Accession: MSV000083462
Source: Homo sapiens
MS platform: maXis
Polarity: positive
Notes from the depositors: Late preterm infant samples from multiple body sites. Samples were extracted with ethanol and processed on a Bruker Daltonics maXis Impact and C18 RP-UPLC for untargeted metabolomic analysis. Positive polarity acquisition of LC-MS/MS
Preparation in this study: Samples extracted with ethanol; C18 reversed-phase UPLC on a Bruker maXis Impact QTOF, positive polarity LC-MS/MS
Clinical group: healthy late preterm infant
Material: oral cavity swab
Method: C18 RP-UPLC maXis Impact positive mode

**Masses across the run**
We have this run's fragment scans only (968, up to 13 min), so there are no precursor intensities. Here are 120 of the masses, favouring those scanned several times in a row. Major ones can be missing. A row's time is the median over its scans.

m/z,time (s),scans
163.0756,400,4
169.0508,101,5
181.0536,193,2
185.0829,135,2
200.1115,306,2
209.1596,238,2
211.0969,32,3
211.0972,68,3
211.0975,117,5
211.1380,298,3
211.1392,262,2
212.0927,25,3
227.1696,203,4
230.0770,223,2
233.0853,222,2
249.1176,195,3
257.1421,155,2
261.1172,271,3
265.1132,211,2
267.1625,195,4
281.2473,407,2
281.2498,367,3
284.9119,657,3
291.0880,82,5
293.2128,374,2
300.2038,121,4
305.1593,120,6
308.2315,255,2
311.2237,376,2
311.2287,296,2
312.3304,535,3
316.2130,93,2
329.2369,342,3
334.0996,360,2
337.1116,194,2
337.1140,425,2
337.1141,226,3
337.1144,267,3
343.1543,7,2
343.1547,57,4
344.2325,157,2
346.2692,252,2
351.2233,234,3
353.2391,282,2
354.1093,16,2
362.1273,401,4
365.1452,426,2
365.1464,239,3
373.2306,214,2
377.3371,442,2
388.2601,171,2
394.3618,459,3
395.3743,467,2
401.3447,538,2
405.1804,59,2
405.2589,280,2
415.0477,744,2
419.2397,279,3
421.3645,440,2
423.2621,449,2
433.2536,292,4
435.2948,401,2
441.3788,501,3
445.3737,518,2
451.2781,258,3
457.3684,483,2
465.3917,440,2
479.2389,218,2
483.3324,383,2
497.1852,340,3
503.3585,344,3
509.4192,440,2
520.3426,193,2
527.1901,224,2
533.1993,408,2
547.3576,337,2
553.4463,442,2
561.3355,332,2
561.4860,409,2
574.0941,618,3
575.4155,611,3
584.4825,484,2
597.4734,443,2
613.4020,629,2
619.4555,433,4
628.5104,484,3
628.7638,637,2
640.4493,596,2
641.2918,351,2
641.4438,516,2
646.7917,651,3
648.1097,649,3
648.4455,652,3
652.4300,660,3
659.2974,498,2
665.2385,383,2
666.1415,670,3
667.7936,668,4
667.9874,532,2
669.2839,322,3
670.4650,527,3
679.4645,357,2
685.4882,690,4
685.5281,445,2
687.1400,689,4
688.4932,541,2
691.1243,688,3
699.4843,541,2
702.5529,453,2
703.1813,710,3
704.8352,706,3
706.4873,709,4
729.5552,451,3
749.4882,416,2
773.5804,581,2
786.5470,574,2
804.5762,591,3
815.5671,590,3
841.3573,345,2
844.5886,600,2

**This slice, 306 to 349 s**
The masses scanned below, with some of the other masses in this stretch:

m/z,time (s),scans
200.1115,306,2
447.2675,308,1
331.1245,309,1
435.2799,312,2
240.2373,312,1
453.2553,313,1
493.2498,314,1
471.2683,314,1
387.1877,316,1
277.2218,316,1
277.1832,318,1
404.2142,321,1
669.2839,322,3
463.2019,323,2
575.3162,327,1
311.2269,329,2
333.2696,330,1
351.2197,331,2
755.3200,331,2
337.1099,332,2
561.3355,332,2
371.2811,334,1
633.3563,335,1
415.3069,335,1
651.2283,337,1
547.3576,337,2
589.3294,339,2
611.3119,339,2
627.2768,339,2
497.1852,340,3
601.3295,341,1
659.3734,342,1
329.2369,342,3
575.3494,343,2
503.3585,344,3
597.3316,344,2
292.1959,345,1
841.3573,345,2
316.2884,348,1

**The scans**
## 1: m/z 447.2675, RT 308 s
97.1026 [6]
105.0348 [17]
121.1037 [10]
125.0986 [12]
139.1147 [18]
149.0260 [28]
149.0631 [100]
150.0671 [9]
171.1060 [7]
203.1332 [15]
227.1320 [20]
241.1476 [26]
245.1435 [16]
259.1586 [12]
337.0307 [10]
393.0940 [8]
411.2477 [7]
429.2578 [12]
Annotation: Losses from the precursor: H2O to 429.2578. Fragments with one fitting formula: 97.1026 C7H13+. Ranked ion formulas (unconfirmed): C25H39N2O3S+ 0.12.

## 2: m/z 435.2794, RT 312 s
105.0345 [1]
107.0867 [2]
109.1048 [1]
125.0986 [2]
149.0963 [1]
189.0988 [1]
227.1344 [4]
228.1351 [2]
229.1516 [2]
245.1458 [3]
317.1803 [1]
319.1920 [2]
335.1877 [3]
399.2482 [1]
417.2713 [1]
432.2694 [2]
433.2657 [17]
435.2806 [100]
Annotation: Fragments with one fitting formula: 107.0867 C8H11+.

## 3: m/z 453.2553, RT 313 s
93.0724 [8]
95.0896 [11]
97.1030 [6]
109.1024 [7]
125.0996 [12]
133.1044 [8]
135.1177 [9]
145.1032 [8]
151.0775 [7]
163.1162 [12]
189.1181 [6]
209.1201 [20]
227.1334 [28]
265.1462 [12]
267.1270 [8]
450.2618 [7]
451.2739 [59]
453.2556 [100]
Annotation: Fragments with one fitting formula: 109.1024 C8H13+, 97.1030 C7H13+.

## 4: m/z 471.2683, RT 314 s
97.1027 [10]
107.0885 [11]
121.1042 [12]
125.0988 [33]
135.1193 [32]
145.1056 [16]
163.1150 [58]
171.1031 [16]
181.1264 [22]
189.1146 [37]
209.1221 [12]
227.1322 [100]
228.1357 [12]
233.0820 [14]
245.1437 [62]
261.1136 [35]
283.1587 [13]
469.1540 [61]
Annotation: Fragments with one fitting formula: 135.1193 C10H15+, 97.1027 C7H13+.

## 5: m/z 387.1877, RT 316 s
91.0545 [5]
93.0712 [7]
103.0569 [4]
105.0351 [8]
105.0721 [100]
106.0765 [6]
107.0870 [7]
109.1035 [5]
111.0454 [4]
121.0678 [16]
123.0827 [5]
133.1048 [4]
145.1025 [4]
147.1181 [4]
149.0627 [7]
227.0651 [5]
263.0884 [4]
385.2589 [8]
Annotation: Fragments with one fitting formula: 123.0827 C8H11O+, 107.0870 C8H11+, 93.0712 C7H9+.

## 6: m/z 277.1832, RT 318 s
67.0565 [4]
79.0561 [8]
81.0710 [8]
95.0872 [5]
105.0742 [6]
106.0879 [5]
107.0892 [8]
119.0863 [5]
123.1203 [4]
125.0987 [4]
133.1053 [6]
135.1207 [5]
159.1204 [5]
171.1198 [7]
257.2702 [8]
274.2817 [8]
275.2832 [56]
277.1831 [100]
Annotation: Best ion formula, uncertain: C17H25O3+. This scan alone may not settle the call.

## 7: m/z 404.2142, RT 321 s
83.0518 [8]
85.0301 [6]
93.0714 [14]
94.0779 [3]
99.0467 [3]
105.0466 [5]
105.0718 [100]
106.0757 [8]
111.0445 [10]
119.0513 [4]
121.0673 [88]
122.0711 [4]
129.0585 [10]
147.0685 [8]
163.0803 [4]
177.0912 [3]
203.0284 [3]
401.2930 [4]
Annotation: Fragments with one fitting formula: 93.0714 C7H9+, 85.0301 C4H5O2+.

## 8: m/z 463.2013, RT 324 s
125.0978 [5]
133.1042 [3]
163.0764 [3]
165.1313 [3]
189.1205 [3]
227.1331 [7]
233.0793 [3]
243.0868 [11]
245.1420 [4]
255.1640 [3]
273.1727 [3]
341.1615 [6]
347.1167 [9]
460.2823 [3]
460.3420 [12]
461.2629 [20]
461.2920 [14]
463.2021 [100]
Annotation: No confident match or formula.

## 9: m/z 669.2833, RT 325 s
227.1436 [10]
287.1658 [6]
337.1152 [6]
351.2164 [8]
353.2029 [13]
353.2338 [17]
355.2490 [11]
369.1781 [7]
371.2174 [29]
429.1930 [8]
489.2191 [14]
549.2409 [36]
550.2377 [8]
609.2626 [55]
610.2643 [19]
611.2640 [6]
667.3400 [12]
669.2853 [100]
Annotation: Losses from the precursor: C2H4O2 to 609.2626, C6H12O6 to 489.2191.

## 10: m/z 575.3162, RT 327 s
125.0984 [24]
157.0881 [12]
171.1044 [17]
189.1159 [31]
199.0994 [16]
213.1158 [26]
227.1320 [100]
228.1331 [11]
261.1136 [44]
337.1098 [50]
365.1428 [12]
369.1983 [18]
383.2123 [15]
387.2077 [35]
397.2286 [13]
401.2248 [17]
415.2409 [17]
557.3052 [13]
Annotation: Losses from the precursor: H2O to 557.3052. Fragments with one fitting formula: 125.0984 C8H13O+.

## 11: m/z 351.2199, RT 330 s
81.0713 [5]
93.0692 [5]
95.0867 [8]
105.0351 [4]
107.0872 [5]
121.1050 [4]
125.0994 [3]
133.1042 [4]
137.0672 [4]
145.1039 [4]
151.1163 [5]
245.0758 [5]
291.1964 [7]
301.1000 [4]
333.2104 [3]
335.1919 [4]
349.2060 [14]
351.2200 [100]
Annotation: Ion formula C20H31O5+; adduct and structure open. This scan alone may not settle the call.

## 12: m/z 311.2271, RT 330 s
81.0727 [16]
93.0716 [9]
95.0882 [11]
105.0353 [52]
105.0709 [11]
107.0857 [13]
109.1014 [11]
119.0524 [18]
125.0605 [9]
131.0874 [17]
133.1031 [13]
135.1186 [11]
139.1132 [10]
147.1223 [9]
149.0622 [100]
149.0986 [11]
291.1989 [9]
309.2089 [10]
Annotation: Fragments with one fitting formula: 135.1186 C10H15+, 93.0716 C7H9+.

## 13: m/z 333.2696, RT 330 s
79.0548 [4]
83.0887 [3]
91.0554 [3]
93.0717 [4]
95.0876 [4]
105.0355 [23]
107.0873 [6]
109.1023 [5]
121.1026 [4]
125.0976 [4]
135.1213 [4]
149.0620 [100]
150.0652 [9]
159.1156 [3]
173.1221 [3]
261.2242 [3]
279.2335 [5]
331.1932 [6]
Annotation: Fragments with one fitting formula: 109.1023 C8H13+, 107.0873 C8H11+.

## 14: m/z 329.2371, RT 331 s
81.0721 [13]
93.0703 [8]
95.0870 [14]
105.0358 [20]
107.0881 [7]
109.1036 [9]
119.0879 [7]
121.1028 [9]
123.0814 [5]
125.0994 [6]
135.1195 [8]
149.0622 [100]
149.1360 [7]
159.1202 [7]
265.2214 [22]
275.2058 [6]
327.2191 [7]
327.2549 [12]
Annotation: Losses from the precursor: CH2O2 + H2O to 265.2214. Fragments with one fitting formula: 121.1028 C9H13+, 109.1036 C8H13+, 95.0870 C7H11+, 81.0721 C6H9+.

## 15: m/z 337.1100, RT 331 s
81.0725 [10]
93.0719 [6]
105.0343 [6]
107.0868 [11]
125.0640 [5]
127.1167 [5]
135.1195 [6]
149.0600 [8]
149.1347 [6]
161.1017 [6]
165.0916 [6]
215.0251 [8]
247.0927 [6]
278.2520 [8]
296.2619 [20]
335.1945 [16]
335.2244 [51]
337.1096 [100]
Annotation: Fragments with one fitting formula: 149.1347 C11H17+, 107.0868 C8H11+, 93.0719 C7H9+.

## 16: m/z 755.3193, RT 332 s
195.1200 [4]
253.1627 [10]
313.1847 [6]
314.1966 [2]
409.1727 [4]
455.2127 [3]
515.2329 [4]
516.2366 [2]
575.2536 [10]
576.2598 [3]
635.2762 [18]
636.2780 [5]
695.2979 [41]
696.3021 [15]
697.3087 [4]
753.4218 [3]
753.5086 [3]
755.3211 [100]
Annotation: Best ion formula, uncertain: C34H52NaO17+.

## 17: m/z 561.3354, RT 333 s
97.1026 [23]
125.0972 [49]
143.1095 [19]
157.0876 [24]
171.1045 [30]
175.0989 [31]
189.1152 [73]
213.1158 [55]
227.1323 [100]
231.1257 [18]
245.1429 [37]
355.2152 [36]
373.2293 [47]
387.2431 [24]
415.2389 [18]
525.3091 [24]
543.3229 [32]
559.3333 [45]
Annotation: Ion formula C28H49O11+; adduct and structure open. Class: Glycerolipids.
Peak assignments: 543.3229 C28H47O10+ (H2O lost); 525.3091 C28H45O9+ (2 H2O lost); 415.2389 C21H35O8+; 387.2431 C20H35O7+; 355.2152 C19H31O6+; 231.1257 C11H19O5+; 189.1152 C9H17O4+; 175.0989 C8H15O4+; 157.0876 C8H13O3+; 125.0972 C8H13O+; 97.1026 C7H13+

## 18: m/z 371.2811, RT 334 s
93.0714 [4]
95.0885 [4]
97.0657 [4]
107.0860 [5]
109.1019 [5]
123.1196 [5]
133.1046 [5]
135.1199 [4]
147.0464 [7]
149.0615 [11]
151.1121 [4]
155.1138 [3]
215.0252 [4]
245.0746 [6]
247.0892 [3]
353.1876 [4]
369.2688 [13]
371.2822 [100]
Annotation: Best ion formula, uncertain: C21H39O5+. This scan alone may not settle the call.

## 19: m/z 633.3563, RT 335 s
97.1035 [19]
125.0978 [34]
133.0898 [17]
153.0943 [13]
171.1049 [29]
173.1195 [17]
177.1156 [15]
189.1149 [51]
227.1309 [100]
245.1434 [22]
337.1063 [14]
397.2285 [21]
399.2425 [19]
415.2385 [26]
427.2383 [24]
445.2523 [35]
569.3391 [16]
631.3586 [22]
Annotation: Best ion formula, uncertain: C31H53O13+. This scan alone may not settle the call.
Peak assignments: 569.3391 C30H49O10+ (CH2O2 + H2O lost); 427.2383 C22H35O8+; 415.2385 C21H35O8+; 399.2425 C21H35O7+; 397.2285 C21H33O7+; 227.1309 C12H19O4+; 189.1149 C9H17O4+; 173.1195 C9H17O3+; 125.0978 C8H13O+; 97.1035 C7H13+

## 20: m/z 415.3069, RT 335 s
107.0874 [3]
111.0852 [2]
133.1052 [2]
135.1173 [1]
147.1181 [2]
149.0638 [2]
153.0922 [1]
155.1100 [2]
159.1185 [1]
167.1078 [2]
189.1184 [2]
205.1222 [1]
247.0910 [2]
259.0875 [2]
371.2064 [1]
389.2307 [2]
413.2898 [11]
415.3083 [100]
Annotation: Fragments with one fitting formula: 107.0874 C8H11+.

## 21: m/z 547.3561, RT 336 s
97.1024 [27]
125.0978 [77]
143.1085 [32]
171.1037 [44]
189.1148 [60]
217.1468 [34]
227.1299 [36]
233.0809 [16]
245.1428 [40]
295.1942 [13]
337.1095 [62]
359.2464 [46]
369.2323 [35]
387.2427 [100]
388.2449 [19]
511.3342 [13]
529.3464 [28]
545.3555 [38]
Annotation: Losses from the precursor: H2O to 529.3464, 2 H2O to 511.3342. Fragments with one fitting formula: 97.1024 C7H13+.

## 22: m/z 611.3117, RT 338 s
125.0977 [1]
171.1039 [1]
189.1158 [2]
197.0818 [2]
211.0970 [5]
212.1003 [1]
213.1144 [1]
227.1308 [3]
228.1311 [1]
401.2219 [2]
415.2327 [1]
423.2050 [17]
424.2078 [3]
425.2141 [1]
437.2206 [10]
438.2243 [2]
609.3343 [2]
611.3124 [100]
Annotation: Best ion formula, uncertain: C29H48NaO12+.
Peak assignments: 611.3124 C29H48NaO12+ (precursor); 401.2219 C20H33O8+; 227.1308 C12H19O4+; 213.1144 C11H17O4+; 197.0818 C10H13O4+; 125.0977 C8H13O+

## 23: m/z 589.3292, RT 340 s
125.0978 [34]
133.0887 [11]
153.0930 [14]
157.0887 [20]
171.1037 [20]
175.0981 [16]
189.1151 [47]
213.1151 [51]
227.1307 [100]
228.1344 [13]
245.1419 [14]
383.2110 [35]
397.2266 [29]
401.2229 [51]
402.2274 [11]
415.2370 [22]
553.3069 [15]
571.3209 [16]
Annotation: Best ion formula, uncertain: C29H49O12+. Another ion of the same compound would help confirm this.
Peak assignments: 553.3069 C29H45O10+ (2 H2O lost); 415.2370 C21H35O8+; 401.2229 C20H33O8+; 397.2266 C21H33O7+; 383.2110 C20H31O7+; 245.1419 C12H21O5+; 227.1307 C12H19O4+; 213.1151 C11H17O4+; 189.1151 C9H17O4+; 175.0981 C8H15O4+; 171.1037 C9H15O3+; 153.0930 C9H13O2+; 125.0978 C8H13O+

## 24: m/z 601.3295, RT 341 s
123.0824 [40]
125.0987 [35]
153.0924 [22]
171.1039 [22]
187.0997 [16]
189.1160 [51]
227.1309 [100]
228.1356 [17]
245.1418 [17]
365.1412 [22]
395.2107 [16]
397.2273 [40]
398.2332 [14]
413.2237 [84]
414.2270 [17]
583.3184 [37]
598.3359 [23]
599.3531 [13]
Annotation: Likely formula C30H48O12 ([M+H]+, ion C30H49O12+). This scan alone may not settle the call.
Peak assignments: 583.3184 C30H47O11+ (H2O lost); 413.2237 C21H33O8+; 397.2273 C21H33O7+; 395.2107 C21H31O7+; 245.1418 C12H21O5+; 227.1309 C12H19O4+; 171.1039 C9H15O3+; 153.0924 C9H13O2+; 123.0824 C8H11O+

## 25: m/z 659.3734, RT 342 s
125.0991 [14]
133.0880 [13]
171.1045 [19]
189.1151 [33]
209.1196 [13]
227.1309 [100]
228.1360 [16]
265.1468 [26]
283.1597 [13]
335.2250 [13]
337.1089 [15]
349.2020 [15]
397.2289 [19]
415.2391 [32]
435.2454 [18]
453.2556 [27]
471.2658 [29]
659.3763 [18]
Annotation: Best ion formula, uncertain: C33H55O13+.
Peak assignments: 471.2658 C24H39O9+; 453.2556 C24H37O8+; 415.2391 C21H35O8+; 349.2020 C20H29O5+; 337.1089 C20H17O5+; 335.2250 C20H31O4+; 265.1468 C15H21O4+; 227.1309 C12H19O4+; 209.1196 C12H17O3+; 189.1151 C9H17O4+; 133.0880 C6H13O3+

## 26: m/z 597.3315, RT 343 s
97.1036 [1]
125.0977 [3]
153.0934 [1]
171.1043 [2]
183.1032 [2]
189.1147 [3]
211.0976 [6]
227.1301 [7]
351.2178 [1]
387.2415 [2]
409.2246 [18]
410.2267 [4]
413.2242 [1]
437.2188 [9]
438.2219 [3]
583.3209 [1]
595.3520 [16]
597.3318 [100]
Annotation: Best ion formula, uncertain: C29H50NaO11+.
Peak assignments: 597.3318 C29H50NaO11+ (precursor); 437.2188 C21H34NaO8+; 227.1301 C12H19O4+; 211.0976 C11H15O4+; 189.1147 C9H17O4+; 183.1032 C10H15O3+; 171.1043 C9H15O3+; 153.0934 C9H13O2+; 125.0977 C8H13O+

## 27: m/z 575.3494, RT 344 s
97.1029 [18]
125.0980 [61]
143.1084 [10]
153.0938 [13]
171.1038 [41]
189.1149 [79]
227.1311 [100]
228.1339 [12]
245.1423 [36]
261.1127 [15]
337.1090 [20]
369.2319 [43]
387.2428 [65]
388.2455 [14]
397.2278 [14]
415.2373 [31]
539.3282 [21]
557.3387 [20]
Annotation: Best ion formula, uncertain: C29H51O11+.
Peak assignments: 557.3387 C29H49O10+ (H2O lost); 539.3282 C29H47O9+ (2 H2O lost); 415.2373 C21H35O8+; 397.2278 C21H33O7+; 387.2428 C20H35O7+; 369.2319 C20H33O6+; 261.1127 C15H17O4+; 245.1423 C12H21O5+; 227.1311 C12H19O4+; 189.1149 C9H17O4+; 171.1038 C9H15O3+; 143.1084 C8H15O2+; 125.0980 C8H13O+; 97.1029 C7H13+

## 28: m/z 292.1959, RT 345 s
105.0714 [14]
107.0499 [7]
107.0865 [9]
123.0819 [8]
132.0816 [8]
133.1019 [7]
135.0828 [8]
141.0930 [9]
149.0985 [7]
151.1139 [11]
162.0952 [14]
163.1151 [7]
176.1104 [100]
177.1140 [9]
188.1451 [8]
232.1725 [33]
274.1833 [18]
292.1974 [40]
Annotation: Ranked ion formulas (unconfirmed): C14H30NO3S+ 0.41.

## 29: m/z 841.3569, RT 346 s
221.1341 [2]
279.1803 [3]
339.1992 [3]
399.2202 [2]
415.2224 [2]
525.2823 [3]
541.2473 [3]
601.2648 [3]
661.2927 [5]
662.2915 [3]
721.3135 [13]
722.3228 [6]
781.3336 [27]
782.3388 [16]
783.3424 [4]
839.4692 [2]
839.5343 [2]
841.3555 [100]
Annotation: Losses from the precursor: C2H4O2 to 781.3336, C6H12O6 to 661.2927.

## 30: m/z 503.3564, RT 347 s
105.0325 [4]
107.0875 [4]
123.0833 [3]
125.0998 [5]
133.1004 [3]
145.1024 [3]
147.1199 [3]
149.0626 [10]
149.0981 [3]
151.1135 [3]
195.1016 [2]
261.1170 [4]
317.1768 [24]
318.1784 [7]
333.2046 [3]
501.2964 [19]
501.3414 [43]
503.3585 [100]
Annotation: Fragments with one fitting formula: 107.0875 C8H11+.

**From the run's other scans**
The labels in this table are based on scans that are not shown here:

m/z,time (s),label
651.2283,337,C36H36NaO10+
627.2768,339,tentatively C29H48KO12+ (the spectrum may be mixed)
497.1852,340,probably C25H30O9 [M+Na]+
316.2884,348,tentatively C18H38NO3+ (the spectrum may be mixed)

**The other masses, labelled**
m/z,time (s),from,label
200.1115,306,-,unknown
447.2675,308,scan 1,unknown
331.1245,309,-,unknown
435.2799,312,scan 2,unknown
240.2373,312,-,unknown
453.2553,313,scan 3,unknown
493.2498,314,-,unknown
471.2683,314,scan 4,unknown
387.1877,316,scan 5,unknown
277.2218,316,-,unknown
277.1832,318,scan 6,tentatively C17H25O3+
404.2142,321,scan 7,unknown
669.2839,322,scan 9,unknown
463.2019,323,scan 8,unknown
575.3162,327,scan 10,unknown
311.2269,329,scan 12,unknown
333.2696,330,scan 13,unknown
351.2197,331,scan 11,probably C20H31O5+
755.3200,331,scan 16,tentatively C34H52NaO17+
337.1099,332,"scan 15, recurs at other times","unknown (perhaps background, or a peak's tail)"
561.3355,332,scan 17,C28H49O11+
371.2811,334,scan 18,tentatively C21H39O5+
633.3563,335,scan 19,tentatively C31H53O13+
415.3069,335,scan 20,unknown
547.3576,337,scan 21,unknown
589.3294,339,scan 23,tentatively C29H49O12+
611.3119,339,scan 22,tentatively C29H48NaO12+
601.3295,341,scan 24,probably C30H48O12 [M+H]+
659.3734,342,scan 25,tentatively C33H55O13+
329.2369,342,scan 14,unknown
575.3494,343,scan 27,tentatively C29H51O11+
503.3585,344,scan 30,unknown
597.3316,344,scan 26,tentatively C29H50NaO11+
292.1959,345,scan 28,unknown
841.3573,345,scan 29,unknown